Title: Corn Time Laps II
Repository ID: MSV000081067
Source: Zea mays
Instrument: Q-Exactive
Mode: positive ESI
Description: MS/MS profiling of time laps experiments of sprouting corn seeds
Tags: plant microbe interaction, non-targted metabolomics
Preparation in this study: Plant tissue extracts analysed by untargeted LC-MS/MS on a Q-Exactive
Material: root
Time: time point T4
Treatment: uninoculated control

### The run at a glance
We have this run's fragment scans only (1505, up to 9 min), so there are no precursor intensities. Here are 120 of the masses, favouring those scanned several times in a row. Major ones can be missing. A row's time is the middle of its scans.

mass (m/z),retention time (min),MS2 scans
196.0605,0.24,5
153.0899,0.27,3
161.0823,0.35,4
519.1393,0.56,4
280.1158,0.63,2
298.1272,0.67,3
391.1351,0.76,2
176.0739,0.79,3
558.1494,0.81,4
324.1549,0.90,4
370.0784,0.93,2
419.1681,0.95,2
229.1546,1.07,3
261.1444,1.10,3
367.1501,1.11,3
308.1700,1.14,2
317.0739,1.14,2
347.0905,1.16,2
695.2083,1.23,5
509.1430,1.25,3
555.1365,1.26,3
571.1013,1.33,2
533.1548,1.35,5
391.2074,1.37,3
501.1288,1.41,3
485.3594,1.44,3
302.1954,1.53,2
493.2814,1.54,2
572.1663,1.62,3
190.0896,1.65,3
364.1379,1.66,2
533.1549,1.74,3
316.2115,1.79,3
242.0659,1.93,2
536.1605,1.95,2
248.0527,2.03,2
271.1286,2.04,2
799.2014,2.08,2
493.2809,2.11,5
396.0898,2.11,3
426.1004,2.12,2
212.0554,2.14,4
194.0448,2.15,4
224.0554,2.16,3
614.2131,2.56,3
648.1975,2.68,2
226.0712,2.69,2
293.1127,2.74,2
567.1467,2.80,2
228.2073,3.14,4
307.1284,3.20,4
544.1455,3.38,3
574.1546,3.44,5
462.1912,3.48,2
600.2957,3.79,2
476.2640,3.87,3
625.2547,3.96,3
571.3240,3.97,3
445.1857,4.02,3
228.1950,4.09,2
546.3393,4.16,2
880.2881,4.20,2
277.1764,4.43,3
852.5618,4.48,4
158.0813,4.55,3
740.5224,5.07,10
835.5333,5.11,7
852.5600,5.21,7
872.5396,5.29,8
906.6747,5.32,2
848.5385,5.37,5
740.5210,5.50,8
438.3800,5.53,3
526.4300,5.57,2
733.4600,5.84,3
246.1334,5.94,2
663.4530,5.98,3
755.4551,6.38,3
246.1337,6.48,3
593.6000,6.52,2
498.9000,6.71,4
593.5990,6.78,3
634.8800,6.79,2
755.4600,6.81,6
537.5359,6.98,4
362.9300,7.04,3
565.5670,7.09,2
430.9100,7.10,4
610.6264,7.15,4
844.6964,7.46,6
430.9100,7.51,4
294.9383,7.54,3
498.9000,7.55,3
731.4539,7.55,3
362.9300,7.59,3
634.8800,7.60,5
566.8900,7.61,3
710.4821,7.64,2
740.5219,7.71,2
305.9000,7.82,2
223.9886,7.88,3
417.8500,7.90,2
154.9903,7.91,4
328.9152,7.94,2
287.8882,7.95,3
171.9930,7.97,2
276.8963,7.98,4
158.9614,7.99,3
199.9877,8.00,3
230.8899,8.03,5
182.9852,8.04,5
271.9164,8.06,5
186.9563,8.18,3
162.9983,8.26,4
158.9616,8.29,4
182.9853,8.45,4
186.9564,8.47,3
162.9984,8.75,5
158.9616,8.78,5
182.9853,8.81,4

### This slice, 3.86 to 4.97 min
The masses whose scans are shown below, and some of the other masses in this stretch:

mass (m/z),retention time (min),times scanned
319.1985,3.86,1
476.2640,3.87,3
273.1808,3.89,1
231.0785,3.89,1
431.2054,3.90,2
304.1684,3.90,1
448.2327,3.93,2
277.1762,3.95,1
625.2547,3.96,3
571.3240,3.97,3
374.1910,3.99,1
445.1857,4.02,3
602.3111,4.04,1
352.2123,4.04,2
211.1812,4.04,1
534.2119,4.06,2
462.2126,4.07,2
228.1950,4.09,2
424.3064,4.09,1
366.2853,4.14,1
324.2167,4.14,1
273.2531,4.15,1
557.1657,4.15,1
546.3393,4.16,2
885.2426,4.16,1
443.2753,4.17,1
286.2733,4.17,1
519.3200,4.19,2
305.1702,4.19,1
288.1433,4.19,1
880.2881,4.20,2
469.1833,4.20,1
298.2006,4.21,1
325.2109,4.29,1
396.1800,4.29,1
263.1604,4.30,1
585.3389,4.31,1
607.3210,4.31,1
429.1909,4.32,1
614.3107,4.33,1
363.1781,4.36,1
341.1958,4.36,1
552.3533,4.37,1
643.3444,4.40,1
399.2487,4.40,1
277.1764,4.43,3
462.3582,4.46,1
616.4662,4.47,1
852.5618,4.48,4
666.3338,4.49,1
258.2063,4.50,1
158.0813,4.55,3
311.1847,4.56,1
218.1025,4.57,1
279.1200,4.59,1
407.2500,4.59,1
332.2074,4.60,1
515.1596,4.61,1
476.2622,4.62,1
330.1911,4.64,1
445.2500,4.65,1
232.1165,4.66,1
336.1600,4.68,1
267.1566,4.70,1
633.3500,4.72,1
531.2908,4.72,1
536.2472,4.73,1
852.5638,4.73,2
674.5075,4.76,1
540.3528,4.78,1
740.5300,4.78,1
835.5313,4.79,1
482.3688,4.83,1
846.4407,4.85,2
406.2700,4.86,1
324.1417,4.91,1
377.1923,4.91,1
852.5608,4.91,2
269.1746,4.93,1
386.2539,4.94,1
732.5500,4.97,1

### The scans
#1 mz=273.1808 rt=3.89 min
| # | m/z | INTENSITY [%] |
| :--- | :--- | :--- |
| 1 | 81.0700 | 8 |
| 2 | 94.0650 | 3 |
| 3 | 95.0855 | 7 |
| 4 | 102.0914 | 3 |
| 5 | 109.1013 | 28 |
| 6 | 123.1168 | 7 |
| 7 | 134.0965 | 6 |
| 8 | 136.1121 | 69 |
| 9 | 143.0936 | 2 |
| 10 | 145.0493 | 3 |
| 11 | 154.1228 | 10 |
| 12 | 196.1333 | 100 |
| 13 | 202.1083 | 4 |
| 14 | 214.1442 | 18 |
C13H25N2O4+; most likely C13H21NO4 as [M+NH4]+. No structure assigned. Confidence 0.96.
Peak formulas, by exact mass: 81.0700: C6H9+; 95.0855: C7H11+; 109.1013: C8H13+; 123.1168: C9H15+; 134.0965: C9H12N+; 136.1121: C9H14N+; 154.1228: C9H16NO+; 196.1333: C11H18NO2+; 214.1442: C11H20NO3+

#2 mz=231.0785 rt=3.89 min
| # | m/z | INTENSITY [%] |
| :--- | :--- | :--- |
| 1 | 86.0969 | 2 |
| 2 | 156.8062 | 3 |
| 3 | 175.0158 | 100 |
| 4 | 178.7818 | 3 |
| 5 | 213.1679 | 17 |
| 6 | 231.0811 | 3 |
Best ion formula, uncertain: C10H16O4P+. Possibly formed in the source. Confidence 0.81.
Peak formulas, by exact mass: 175.0158: C6H8O4P+

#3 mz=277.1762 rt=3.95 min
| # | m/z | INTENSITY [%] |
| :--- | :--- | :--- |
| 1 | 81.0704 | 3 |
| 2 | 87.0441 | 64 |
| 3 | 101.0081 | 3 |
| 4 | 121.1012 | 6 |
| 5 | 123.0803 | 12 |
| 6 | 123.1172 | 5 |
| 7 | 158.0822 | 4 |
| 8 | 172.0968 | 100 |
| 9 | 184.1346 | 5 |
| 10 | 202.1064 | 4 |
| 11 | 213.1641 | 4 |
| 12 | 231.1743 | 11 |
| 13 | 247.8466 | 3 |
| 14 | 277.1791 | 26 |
Best ion formula, uncertain: C12H25N2O5+. Confidence 0.90.
Peak formulas, by exact mass: 87.0441: C4H7O2+; 121.1012: C9H13+; 123.0803: C8H11O+; 123.1172: C9H15+; 172.0968: C8H14NO3+; 202.1064: C9H16NO4+; 277.1791: precursor

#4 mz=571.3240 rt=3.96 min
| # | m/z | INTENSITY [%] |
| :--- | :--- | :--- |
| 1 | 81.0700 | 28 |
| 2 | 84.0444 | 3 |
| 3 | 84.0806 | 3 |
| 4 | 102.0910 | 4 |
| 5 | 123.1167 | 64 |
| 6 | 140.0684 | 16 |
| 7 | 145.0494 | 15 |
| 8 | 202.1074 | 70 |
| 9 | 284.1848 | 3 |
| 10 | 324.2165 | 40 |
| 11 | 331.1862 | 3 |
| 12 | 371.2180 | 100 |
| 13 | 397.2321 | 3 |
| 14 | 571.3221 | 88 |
Low-mass fragments fit 123.1167 C9H15+, 81.0700 C6H9+. Tentative formulas, best first: C28H47N2O10+ 0.12.

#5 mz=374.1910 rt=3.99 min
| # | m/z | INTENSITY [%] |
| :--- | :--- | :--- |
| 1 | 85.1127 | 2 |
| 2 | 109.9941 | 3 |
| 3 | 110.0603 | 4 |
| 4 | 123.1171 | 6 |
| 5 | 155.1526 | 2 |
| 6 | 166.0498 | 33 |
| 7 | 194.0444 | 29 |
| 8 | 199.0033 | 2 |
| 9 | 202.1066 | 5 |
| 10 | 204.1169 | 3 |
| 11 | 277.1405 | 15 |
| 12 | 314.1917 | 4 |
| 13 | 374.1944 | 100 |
C19H29NNaO5+; most likely C19H29NO5 as [M+Na]+. No structure assigned. Confidence 0.76. Class: Carboxylic acids and derivatives.
Peak formulas, by exact mass: 110.0603: C6H8NO+; 123.1171: C9H15+; 166.0498: C8H8NO3+; 194.0444: C9H8NO4+; 202.1066: C9H16NO4+; 277.1405: C14H22NaO4+; 374.1944: precursor

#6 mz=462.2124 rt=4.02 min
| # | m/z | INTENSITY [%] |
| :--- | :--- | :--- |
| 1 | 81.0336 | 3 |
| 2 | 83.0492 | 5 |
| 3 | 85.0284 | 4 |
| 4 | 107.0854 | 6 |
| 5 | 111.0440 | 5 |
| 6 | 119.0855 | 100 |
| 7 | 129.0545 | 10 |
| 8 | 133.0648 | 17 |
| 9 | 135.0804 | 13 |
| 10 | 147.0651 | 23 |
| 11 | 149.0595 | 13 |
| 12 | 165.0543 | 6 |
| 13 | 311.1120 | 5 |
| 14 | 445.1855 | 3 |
C24H32NO8+; most likely C24H28O8 as [M+NH4]+. No structure assigned. Confidence 0.98.
Peak formulas, by exact mass: 83.0492: C5H7O+; 107.0854: C8H11+; 111.0440: C6H7O2+; 119.0855: C9H11+; 129.0545: C6H9O3+; 133.0648: C9H9O+; 135.0804: C9H11O+; 147.0651: C6H11O4+; 149.0595: C9H9O2+; 165.0543: C9H9O3+; 311.1120: C15H19O7+

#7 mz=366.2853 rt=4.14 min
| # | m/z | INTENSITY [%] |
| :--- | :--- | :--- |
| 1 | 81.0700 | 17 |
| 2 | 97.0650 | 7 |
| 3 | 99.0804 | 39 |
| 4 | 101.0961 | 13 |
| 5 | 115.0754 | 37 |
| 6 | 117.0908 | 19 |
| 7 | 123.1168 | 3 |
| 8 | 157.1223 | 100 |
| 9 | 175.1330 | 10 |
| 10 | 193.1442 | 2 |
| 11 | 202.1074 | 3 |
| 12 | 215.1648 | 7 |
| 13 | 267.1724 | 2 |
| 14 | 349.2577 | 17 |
C18H40NO6+; most likely C18H36O6 as [M+NH4]+. No structure assigned. Confidence 0.96.
Peak formulas, by exact mass: 81.0700: C6H9+; 97.0650: C6H9O+; 99.0804: C6H11O+; 101.0961: C6H13O+; 115.0754: C6H11O2+; 117.0908: C6H13O2+; 157.1223: C9H17O2+; 175.1330: C9H19O3+; 349.2577: C18H37O6+
Ranked candidates for C18H36O6 [M+NH4]+: 0.17 C=CCOCC(C)OCC(C)OCC(C)OCC(C)OCC(C)O; 0.11 CC1COC(C)COC(C)COC(C)COC(C)COC(C)CO1; 0.07 1,5,9,13,17,21-hexaoxacyclotetracosane, C1COCCCOCCCOCCCOCCCOCCCOC1; 0.04 C=CCOC(C)COC(C)COC(C)COC(C)COC(C)CO; 0.61 none of these

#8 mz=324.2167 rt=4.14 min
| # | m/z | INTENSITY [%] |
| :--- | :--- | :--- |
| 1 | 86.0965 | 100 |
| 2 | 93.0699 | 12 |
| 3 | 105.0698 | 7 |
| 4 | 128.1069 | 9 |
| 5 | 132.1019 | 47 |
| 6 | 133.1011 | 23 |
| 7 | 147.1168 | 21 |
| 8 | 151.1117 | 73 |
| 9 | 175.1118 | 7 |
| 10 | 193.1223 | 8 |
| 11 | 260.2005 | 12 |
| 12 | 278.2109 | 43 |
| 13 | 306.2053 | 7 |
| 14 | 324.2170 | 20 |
[M+H]+ of JA-L-Ile (C18H29NO4); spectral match. CCC=CCC1C(=O)CCC1CC(=O)NC(C(=O)O)C(C)CC Stereochemistry is not determined. Compound class: Carboxylic acids and derivatives.
Peak formulas, by exact mass: 86.0965: C5H12N+; 93.0699: C7H9+; 105.0698: C8H9+; 128.1069: C7H14NO+; 132.1019: C6H14NO2+; 133.1011: C10H13+; 147.1168: C11H15+; 151.1117: C10H15O+; 175.1118: C12H15O+; 193.1223: C12H17O2+; 260.2005: C17H26NO+; 278.2109: C17H28NO2+; 306.2053: C18H28NO3+; 324.2170: precursor

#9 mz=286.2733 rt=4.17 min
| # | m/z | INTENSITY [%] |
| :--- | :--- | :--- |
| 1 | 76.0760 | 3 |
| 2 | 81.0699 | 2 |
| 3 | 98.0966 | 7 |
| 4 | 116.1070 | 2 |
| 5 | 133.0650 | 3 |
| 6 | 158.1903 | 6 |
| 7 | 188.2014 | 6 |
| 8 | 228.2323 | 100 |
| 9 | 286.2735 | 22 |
C17H36NO2+; most likely C17H35NO2 as [M+H]+. No structure assigned. Confidence 0.96.
Peak formulas, by exact mass: 98.0966: C6H12N+; 158.1903: C10H24N+; 188.2014: C11H26NO+; 228.2323: C14H30NO+; 286.2735: precursor

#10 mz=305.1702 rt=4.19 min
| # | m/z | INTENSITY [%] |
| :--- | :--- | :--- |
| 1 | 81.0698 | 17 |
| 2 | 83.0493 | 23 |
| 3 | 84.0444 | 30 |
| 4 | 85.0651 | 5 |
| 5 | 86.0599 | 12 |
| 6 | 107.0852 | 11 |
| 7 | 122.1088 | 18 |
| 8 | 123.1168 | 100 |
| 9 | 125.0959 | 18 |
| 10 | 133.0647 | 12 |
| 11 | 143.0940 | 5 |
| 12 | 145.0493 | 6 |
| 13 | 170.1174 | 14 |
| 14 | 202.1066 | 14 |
Low-mass fragments fit 107.0852 C8H11+, 86.0599 C4H8NO+, 85.0651 C5H9O+, 84.0444 C4H6NO+, 83.0493 C5H7O+, 81.0698 C6H9+. Tentative formulas, best first: C13H25N2O6+ 0.45.

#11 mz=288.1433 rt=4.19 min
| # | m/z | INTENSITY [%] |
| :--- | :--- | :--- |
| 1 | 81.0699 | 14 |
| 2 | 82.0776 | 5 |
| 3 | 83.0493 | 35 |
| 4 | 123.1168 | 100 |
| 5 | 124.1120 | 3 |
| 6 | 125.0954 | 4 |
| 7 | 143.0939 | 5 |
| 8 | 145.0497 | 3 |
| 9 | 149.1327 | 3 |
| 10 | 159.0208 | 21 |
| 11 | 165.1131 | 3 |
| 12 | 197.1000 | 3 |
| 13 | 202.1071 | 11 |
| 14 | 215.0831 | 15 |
Low-mass fragments fit 123.1168 C9H15+, 83.0493 C5H7O+, 81.0699 C6H9+. Tentative formulas, best first: C13H22NO6+ 0.47.

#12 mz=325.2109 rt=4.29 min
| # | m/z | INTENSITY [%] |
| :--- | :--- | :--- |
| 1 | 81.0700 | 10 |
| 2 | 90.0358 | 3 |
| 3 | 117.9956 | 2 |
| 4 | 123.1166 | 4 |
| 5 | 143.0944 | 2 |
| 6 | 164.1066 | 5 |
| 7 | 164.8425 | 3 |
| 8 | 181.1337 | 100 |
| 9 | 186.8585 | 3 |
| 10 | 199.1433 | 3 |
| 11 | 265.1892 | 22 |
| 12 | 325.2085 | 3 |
Mass differences fit C2H4O2 to 265.1892. Low-mass fragments fit 81.0700 C6H9+. Tentative formulas, best first: C17H29N2O4+ 0.29.

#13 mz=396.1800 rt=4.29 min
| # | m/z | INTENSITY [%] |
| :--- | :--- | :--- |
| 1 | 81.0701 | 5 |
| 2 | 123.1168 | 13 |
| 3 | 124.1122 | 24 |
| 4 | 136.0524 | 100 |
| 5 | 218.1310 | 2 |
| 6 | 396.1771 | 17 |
Tentative formulas, best first: C23H26NO5+ 0.89. If right, neutral C23H25NO5, [M+H]+. Assuming C23H26NO5+: assigned product ions: 124.1122 C8H14N+, 123.1168 C9H15+, 81.0701 C6H9+.

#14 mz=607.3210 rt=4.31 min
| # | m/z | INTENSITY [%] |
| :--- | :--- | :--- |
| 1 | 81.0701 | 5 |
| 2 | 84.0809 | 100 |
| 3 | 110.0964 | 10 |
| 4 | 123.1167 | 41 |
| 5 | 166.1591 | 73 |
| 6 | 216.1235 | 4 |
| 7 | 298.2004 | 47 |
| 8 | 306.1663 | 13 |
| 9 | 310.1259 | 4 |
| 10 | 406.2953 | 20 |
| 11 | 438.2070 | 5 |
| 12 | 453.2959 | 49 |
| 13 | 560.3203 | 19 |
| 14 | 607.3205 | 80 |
Low-mass fragments fit 166.1591 C11H20N+, 123.1167 C9H15+, 110.0964 C7H12N+, 84.0809 C5H10N+, 81.0701 C6H9+.

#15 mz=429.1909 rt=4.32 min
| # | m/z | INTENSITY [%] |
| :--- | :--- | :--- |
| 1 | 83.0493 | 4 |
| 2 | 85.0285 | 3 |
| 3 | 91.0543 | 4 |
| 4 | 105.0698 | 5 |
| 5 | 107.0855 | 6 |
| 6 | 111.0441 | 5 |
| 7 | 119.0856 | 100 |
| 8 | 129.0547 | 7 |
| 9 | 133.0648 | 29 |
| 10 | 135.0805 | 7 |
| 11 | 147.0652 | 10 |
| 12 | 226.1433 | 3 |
The ion is C24H29O7+. Confidence 0.94.
Peak formulas, by exact mass: 91.0543: C7H7+; 105.0698: C8H9+; 107.0855: C8H11+; 111.0441: C6H7O2+; 119.0856: C9H11+; 129.0547: C6H9O3+; 133.0648: C9H9O+; 135.0805: C9H11O+; 147.0652: C6H11O4+

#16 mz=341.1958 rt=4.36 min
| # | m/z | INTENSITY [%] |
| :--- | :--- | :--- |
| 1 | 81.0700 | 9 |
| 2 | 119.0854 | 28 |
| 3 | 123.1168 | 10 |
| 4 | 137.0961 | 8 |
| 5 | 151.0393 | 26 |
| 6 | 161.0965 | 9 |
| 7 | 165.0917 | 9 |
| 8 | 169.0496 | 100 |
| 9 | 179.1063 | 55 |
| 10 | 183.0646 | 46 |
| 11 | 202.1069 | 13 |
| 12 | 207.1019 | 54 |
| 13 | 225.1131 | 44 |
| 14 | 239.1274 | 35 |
C18H29O6+; most likely C18H28O6 as [M+H]+. No structure assigned. Confidence 0.92.
Peak formulas, by exact mass: 81.0700: C6H9+; 119.0854: C9H11+; 123.1168: C9H15+; 137.0961: C9H13O+; 151.0393: C8H7O3+; 161.0965: C11H13O+; 165.0917: C10H13O2+; 169.0496: C8H9O4+; 179.1063: C11H15O2+; 183.0646: C9H11O4+; 207.1019: C12H15O3+; 225.1131: C12H17O4+; 239.1274: C13H19O4+

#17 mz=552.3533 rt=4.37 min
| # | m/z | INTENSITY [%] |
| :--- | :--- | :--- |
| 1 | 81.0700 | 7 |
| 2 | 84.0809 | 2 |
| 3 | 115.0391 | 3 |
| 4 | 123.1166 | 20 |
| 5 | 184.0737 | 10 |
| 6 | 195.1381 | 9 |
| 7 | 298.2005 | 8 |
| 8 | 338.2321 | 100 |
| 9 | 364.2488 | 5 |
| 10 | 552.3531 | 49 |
Tentative formulas, best first: C30H50NO8+ 0.76. Assuming C30H50NO8+: fragment formulas: 364.2488 C21H34NO4+, 338.2321 C19H32NO4+, 298.2005 C16H28NO4+, 195.1381 C12H19O2+, 123.1166 C9H15+, 81.0700 C6H9+.

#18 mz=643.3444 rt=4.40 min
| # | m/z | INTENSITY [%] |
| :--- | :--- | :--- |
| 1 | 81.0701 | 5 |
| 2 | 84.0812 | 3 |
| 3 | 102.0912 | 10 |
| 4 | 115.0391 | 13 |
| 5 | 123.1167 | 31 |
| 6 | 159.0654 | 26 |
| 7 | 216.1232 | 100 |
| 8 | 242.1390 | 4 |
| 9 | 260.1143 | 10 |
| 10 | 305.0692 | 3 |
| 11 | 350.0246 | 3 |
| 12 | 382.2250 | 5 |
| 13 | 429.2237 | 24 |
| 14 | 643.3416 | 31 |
Low-mass fragments fit 123.1167 C9H15+, 115.0391 C5H7O3+, 81.0701 C6H9+. Tentative formulas, best first: C31H51N2O12+ 0.10.

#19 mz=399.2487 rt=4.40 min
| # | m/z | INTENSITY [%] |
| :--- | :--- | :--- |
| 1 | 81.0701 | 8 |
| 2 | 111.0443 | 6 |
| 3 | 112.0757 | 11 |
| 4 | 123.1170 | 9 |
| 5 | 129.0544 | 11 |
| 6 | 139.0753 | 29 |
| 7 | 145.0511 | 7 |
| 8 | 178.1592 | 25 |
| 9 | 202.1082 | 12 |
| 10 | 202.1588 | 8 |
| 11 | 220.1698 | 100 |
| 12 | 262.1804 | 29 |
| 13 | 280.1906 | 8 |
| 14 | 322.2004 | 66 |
Tentative formulas, best first: C20H35N2O6+ 0.67. If right, neutral C20H34N2O6, [M+H]+. Assuming C20H35N2O6+: peaks explained: 322.2004 C18H28NO4+, 280.1906 C16H26NO3+, 262.1804 C16H24NO2+, 220.1698 C14H22NO+, 202.1588 C14H20N+, 202.1082 C9H16NO4+, 178.1592 C12H20N+, 139.0753 C8H11O2+, 129.0544 C6H9O3+, 123.1170 C9H15+, 112.0757 C6H10NO+, 111.0443 C6H7O2+, 81.0701 C6H9+.

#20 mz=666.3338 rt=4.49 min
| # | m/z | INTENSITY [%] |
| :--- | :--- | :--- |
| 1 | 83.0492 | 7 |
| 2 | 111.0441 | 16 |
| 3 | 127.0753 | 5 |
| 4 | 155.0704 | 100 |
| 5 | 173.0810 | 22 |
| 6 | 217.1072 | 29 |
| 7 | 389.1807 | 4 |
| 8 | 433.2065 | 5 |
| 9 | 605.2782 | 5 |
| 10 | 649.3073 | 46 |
C30H52NO15+; most likely C30H48O15 as [M+NH4]+. No structure assigned. Confidence 0.94. Class: Carboxylic acids and derivatives.
Peak formulas, by exact mass: 83.0492: C5H7O+; 111.0441: C6H7O2+; 127.0753: C7H11O2+; 155.0704: C8H11O3+; 173.0810: C8H13O4+; 217.1072: C10H17O5+; 389.1807: C18H29O9+; 433.2065: C20H33O10+; 605.2782: C28H45O14+; 649.3073: C30H49O15+
Ranked candidates for C30H48O15 [M+NH4]+: 0.21 O=C1CCCCC(=O)OCCOCCOC(=O)CCCCC(=O)OCCOCCOC(=O)CCCCC(=O)OCCOCCO1 (in silico); 0.79 none of these

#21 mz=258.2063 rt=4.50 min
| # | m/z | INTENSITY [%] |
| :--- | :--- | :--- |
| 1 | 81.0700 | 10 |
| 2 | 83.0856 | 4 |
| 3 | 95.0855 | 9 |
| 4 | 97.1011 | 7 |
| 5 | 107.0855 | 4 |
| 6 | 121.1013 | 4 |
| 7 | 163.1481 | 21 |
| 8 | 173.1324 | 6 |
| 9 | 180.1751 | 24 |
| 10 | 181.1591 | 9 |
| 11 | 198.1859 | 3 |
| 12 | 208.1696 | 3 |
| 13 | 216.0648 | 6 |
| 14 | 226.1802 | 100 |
C14H28NO3+; most likely C14H27NO3 as [M+H]+. No structure assigned. Confidence 0.98. Class: Fatty Acyls.
Peak formulas, by exact mass: 81.0700: C6H9+; 95.0855: C7H11+; 97.1011: C7H13+; 163.1481: C12H19+; 173.1324: C13H17+; 180.1751: C12H22N+; 181.1591: C12H21O+; 226.1802: C13H24NO2+
Ranked candidates for C14H27NO3 [M+H]+: 0.09 COC(=O)CCCCCCCCCCCC(N)=O (in silico); 0.03 14-amino-14-oxotetradecanoic acid, NC(=O)CCCCCCCCCCCCC(=O)O (in silico); 0.88 none of these

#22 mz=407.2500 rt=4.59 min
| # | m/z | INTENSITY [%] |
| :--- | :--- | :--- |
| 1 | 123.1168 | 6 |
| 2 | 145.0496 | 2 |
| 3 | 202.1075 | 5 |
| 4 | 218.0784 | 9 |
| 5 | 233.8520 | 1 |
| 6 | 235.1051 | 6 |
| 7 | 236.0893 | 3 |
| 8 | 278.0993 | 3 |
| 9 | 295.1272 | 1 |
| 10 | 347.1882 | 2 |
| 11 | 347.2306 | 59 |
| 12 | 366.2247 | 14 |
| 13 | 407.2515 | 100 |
Mass differences fit C2H4O2 to 347.2306. Low-mass fragments fit 123.1168 C9H15+. Tentative formulas, best first: C17H35N4O7+ 0.23.

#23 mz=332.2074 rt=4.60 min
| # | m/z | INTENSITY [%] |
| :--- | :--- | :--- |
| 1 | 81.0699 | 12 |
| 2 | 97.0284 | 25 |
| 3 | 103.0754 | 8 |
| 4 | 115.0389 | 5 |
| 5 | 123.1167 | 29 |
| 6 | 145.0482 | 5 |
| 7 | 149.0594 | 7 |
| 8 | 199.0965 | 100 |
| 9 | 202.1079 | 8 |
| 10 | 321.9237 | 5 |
Tentative formulas, best first: C16H30NO6+ 0.73. Assuming C16H30NO6+: fragment formulas: 202.1079 C9H16NO4+, 199.0965 C10H15O4+, 149.0594 C9H9O2+, 123.1167 C9H15+, 115.0389 C5H7O3+, 103.0754 C5H11O2+, 97.0284 C5H5O2+, 81.0699 C6H9+.

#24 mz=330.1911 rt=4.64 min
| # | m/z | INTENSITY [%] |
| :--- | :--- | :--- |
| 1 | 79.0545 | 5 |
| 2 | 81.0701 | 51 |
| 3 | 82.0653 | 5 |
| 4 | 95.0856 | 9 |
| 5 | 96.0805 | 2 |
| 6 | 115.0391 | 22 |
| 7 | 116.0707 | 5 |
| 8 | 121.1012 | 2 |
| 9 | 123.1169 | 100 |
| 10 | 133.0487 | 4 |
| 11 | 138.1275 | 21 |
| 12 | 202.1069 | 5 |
C16H28NO6+; most likely C16H27NO6 as [M+H]+. No structure assigned. Confidence 0.96. Class: Fatty Acyls.
Peak formulas, by exact mass: 79.0545: C6H7+; 81.0701: C6H9+; 82.0653: C5H8N+; 95.0856: C7H11+; 115.0391: C5H7O3+; 116.0707: C5H10NO2+; 123.1169: C9H15+; 133.0487: C5H9O4+; 138.1275: C9H16N+; 202.1069: C9H16NO4+

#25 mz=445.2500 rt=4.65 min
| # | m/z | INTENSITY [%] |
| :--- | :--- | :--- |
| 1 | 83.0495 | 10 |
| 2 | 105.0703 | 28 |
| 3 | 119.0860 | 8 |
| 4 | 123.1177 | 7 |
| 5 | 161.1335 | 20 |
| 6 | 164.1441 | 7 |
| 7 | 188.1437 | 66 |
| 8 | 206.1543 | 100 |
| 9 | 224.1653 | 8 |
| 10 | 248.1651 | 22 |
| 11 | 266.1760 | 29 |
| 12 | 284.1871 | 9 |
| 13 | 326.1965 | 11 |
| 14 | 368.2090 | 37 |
Low-mass fragments fit 164.1441 C11H18N+, 161.1335 C12H17+, 123.1177 C9H15+, 119.0860 C9H11+, 105.0703 C8H9+, 83.0495 C5H7O+.

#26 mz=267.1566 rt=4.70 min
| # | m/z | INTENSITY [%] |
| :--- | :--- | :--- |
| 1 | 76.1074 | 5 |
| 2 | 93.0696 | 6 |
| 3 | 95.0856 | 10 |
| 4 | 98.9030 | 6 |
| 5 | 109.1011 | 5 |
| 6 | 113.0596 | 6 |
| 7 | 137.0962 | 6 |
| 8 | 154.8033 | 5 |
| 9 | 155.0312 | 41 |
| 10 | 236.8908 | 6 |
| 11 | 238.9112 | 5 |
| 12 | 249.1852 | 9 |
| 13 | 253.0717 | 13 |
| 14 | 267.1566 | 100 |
C13H24NaO4+; most likely C13H24O4 as [M+Na]+. No structure assigned. Confidence 0.79.
Peak formulas, by exact mass: 93.0696: C7H9+; 95.0856: C7H11+; 109.1011: C8H13+; 113.0596: C6H9O2+; 137.0962: C9H13O+; 155.0312: C5H8NaO4+; 267.1566: precursor
Ranked candidates for C13H24O4 [M+Na]+: 0.21 Brassylic acid, O=C(O)CCCCCCCCCCCC(=O)O; 0.07 12-methoxy-12-oxododecanoic acid, COC(=O)CCCCCCCCCCC(=O)O; 0.05 octan-2-yl 2-acetyloxypropanoate, CCCCCCC(C)OC(=O)C(C)OC(C)=O; 0.67 none of these

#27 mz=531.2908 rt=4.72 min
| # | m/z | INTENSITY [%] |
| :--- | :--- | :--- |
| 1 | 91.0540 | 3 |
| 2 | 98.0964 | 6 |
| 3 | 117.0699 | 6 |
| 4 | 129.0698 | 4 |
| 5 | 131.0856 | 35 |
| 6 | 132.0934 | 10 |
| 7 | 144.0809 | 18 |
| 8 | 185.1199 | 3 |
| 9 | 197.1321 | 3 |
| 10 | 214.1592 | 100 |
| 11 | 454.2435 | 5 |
Low-mass fragments fit 144.0809 C10H10N+, 131.0856 C10H11+, 117.0699 C9H9+, 98.0964 C6H12N+. Tentative formulas, best first: C25H43N2O10+ 0.30.

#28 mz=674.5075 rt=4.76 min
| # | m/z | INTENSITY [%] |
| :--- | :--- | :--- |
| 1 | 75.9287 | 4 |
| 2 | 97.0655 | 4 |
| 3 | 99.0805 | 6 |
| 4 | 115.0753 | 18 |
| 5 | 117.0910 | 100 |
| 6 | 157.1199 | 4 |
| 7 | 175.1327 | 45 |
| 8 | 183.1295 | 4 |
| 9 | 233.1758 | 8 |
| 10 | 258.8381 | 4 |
[M+NH4]+ of C33H68O12, probably PPG (11), CC(O)COC(C)COC(C)COC(C)COC(C)COC(C)COC(C)COC(C)COC(C)COC(C)COC(C)CO. Confidence 0.71. Class: Organooxygen compounds.
Peak formulas, by exact mass: 99.0805: C6H11O+; 115.0753: C6H11O2+; 117.0910: C6H13O2+; 175.1327: C9H19O3+; 233.1758: C12H25O4+
Ranked candidates for C33H68O12 [M+NH4]+: 0.71 PPG (11), CC(O)COC(C)COC(C)COC(C)COC(C)COC(C)COC(C)COC(C)COC(C)COC(C)COC(C)CO; 0.29 none of these

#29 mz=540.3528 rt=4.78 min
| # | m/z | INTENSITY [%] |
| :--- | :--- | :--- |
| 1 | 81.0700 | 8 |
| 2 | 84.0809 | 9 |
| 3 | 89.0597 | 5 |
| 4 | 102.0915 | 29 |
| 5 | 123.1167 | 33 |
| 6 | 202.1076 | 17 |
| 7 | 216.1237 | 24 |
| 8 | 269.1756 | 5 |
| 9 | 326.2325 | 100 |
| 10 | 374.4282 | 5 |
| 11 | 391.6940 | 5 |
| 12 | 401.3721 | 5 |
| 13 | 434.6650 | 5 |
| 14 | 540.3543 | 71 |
Tentative formulas, best first: C29H50NO8+ 0.69. Assuming C29H50NO8+: assigned ions: 326.2325 C18H32NO4+, 269.1756 C15H25O4+, 216.1237 C10H18NO4+, 202.1076 C9H16NO4+, 123.1167 C9H15+, 102.0915 C5H12NO+, 84.0809 C5H10N+, 81.0700 C6H9+.

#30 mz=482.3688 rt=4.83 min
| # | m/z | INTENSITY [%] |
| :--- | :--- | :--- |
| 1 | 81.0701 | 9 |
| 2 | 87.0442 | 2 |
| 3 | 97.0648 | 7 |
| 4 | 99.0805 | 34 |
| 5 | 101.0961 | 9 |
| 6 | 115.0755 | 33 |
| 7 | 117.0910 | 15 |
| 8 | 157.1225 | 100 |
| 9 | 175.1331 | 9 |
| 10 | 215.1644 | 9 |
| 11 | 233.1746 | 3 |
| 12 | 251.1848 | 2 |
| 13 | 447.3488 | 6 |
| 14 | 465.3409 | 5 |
C24H52NO8+; most likely C24H48O8 as [M+NH4]+. No structure assigned. Confidence 0.99.
Peak formulas, by exact mass: 81.0701: C6H9+; 97.0648: C6H9O+; 99.0805: C6H11O+; 101.0961: C6H13O+; 115.0755: C6H11O2+; 117.0910: C6H13O2+; 157.1225: C9H17O2+; 175.1331: C9H19O3+; 215.1644: C12H23O3+; 465.3409: C24H49O8+
Ranked candidates for C24H48O8 [M+NH4]+: 0.16 C=CCOCC(C)OCC(C)OCC(C)OCC(C)OCC(C)OCC(C)OCC(C)O (in silico); 0.05 1,5,9,13,17,21,25,29-octaoxacyclodotriacontane, C1COCCCOCCCOCCCOCCCOCCCOCCCOCCCOC1; 0.05 CCC(C)(C)C(=O)OCCCOCCCOCCCOCCCOCCCOCCCO; 0.74 none of these

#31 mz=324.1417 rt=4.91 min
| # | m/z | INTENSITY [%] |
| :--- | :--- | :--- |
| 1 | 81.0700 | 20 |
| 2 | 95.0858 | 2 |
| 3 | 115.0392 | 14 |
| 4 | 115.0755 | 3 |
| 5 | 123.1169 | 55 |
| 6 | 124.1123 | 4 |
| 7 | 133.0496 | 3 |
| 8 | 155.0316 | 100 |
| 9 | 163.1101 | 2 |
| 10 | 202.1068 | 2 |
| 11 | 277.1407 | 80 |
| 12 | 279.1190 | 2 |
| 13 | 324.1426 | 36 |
C14H23NNaO6+; most likely C14H23NO6 as [M+Na]+. No structure assigned. Confidence 0.97. Class: Fatty Acyls.
Peak formulas, by exact mass: 81.0700: C6H9+; 115.0392: C5H7O3+; 123.1169: C9H15+; 155.0316: C5H8NaO4+; 324.1426: precursor

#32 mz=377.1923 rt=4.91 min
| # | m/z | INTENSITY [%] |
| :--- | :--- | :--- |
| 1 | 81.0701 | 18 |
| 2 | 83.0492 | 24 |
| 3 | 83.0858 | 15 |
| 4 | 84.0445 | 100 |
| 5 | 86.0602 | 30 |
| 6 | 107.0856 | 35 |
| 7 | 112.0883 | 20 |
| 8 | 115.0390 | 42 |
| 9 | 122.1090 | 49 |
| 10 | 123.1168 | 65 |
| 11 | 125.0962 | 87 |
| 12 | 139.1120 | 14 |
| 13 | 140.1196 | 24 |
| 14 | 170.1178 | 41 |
Best ion formula, uncertain: C16H29N2O8+. This spectrum alone may not be enough to confirm it. Confidence 0.63.
Peak formulas, by exact mass: 81.0701: C6H9+; 83.0492: C5H7O+; 83.0858: C6H11+; 84.0445: C4H6NO+; 86.0602: C4H8NO+; 107.0856: C8H11+; 115.0390: C5H7O3+; 123.1168: C9H15+; 125.0962: C8H13O+; 139.1120: C9H15O+; 170.1178: C9H16NO2+

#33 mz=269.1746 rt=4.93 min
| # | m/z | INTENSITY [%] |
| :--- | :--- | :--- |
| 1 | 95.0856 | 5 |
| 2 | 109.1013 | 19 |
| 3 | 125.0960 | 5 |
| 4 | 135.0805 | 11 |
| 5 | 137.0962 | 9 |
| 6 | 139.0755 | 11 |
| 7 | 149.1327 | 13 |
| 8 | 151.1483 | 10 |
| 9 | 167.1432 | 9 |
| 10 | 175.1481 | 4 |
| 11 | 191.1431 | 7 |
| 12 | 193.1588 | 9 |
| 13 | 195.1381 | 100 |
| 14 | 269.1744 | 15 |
C15H25O4+; most likely C15H24O4 as [M+H]+. No structure assigned. Confidence 0.91.
Peak formulas, by exact mass: 95.0856: C7H11+; 109.1013: C8H13+; 125.0960: C8H13O+; 135.0805: C9H11O+; 137.0962: C9H13O+; 139.0755: C8H11O2+; 149.1327: C11H17+; 151.1483: C11H19+; 167.1432: C11H19O+; 175.1481: C13H19+; 191.1431: C13H19O+; 193.1588: C13H21O+; 195.1381: C12H19O2+; 269.1744: precursor

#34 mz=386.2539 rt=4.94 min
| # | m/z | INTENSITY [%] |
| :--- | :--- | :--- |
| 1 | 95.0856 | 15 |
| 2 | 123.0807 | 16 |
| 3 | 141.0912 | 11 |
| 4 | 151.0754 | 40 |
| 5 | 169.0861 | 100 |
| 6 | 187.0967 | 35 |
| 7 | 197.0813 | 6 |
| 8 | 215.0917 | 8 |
The ion is C20H36NO6+. Confidence 0.95.
Peak formulas, by exact mass: 95.0856: C7H11+; 123.0807: C8H11O+; 141.0912: C8H13O2+; 151.0754: C9H11O2+; 169.0861: C9H13O3+; 187.0967: C9H15O4+; 197.0813: C10H13O4+; 215.0917: C10H15O5+

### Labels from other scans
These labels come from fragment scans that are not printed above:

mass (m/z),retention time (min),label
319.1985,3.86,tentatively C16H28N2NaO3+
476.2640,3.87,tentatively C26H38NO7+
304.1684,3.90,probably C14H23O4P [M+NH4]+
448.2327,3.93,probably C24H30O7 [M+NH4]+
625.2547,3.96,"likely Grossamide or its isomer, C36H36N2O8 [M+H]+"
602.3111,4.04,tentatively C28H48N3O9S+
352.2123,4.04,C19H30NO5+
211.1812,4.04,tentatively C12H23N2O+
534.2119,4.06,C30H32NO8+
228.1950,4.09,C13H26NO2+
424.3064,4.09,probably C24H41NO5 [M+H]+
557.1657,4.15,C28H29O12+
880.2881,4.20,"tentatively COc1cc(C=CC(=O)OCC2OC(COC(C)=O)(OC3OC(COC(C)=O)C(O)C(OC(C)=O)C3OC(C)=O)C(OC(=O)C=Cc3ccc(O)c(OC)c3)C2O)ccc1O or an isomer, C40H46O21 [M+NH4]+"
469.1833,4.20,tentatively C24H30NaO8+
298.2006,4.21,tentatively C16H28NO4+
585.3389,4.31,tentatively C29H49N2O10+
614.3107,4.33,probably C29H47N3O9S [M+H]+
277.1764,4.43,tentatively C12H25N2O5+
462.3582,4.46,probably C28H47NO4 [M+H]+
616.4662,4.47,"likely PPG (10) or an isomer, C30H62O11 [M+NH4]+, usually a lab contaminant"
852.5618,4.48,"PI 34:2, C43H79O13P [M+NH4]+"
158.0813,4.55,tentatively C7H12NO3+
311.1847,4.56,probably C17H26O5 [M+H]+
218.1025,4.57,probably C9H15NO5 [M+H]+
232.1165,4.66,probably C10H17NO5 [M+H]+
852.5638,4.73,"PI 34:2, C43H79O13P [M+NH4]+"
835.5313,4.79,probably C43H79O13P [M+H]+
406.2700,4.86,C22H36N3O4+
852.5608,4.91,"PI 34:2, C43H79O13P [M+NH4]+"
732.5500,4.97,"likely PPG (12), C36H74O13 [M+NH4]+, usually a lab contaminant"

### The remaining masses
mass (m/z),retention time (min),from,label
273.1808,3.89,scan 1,probably C13H21NO4 [M+NH4]+
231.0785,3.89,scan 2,tentatively C10H16O4P+
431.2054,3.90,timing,probably [M+H]+ of the molecule that gives 448.2327 (C24H30O7)
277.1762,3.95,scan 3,tentatively C12H25N2O5+
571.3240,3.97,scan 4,unassigned
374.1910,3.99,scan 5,probably C19H29NO5 [M+Na]+
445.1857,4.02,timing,probably [M+H]+ of the molecule that gives 462.2126 (C24H28O8)
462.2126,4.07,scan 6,probably C24H28O8 [M+NH4]+
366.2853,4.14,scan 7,probably C18H36O6 [M+NH4]+
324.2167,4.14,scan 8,"putatively JA-L-Ile or an isomer, C18H29NO4 [M+H]+"
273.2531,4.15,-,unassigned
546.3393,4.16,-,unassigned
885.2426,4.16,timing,probably [M+Na]+ of the molecule that gives 880.2881 (C40H46O21)
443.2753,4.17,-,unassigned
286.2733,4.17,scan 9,probably C17H35NO2 [M+H]+
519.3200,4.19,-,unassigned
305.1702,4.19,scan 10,unassigned
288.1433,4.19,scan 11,unassigned
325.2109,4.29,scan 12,unassigned
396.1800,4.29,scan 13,unassigned
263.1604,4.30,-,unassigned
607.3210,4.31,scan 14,unassigned
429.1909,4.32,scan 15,C24H29O7+
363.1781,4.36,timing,probably [M+Na]+ of the molecule that gives 341.1958 (C18H28O6)
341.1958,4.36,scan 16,probably C18H28O6 [M+H]+
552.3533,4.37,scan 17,unassigned
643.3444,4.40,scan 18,unassigned
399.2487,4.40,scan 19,unassigned
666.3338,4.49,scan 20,probably C30H48O15 [M+NH4]+
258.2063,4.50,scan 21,probably C14H27NO3 [M+H]+
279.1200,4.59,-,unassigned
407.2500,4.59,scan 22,unassigned
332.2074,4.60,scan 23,unassigned
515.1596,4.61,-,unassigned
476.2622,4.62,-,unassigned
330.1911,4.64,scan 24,probably C16H27NO6 [M+H]+
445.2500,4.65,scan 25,unassigned
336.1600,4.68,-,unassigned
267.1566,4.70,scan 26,probably C13H24O4 [M+Na]+
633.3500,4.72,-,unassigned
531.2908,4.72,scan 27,unassigned
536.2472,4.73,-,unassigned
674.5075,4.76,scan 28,"likely PPG (11), C33H68O12 [M+NH4]+, usually a lab contaminant"
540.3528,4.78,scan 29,unassigned
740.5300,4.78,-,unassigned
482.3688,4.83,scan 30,probably C24H48O8 [M+NH4]+
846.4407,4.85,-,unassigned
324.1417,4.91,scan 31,probably C14H23NO6 [M+Na]+
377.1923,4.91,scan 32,tentatively C16H29N2O8+
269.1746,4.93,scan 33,probably C15H24O4 [M+H]+
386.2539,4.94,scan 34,C20H36NO6+

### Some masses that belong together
- At 3.93 min, 2 masses probably come from one molecule, C24H30O7: 448.2327 [M+NH4]+ and 431.2054 [M+H]+.
- At 4.07 min, 2 masses probably come from one molecule, C24H28O8: 462.2126 [M+NH4]+ and 445.1857 [M+H]+.
- At 4.20 min, 2 masses probably come from one molecule, tentatively COc1cc(C=CC(=O)OCC2OC(COC(C)=O)(OC3OC(COC(C)=O)C(O)C(OC(C)=O)C3OC(C)=O)C(OC(=O)C=Cc3ccc(O)c(OC)c3)C2O)ccc1O or an isomer (C40H46O21): 880.2881 [M+NH4]+ and 885.2426 [M+Na]+.
- At 4.36 min, 2 masses probably come from one molecule, C18H28O6: 341.1958 [M+H]+ and 363.1781 [M+Na]+.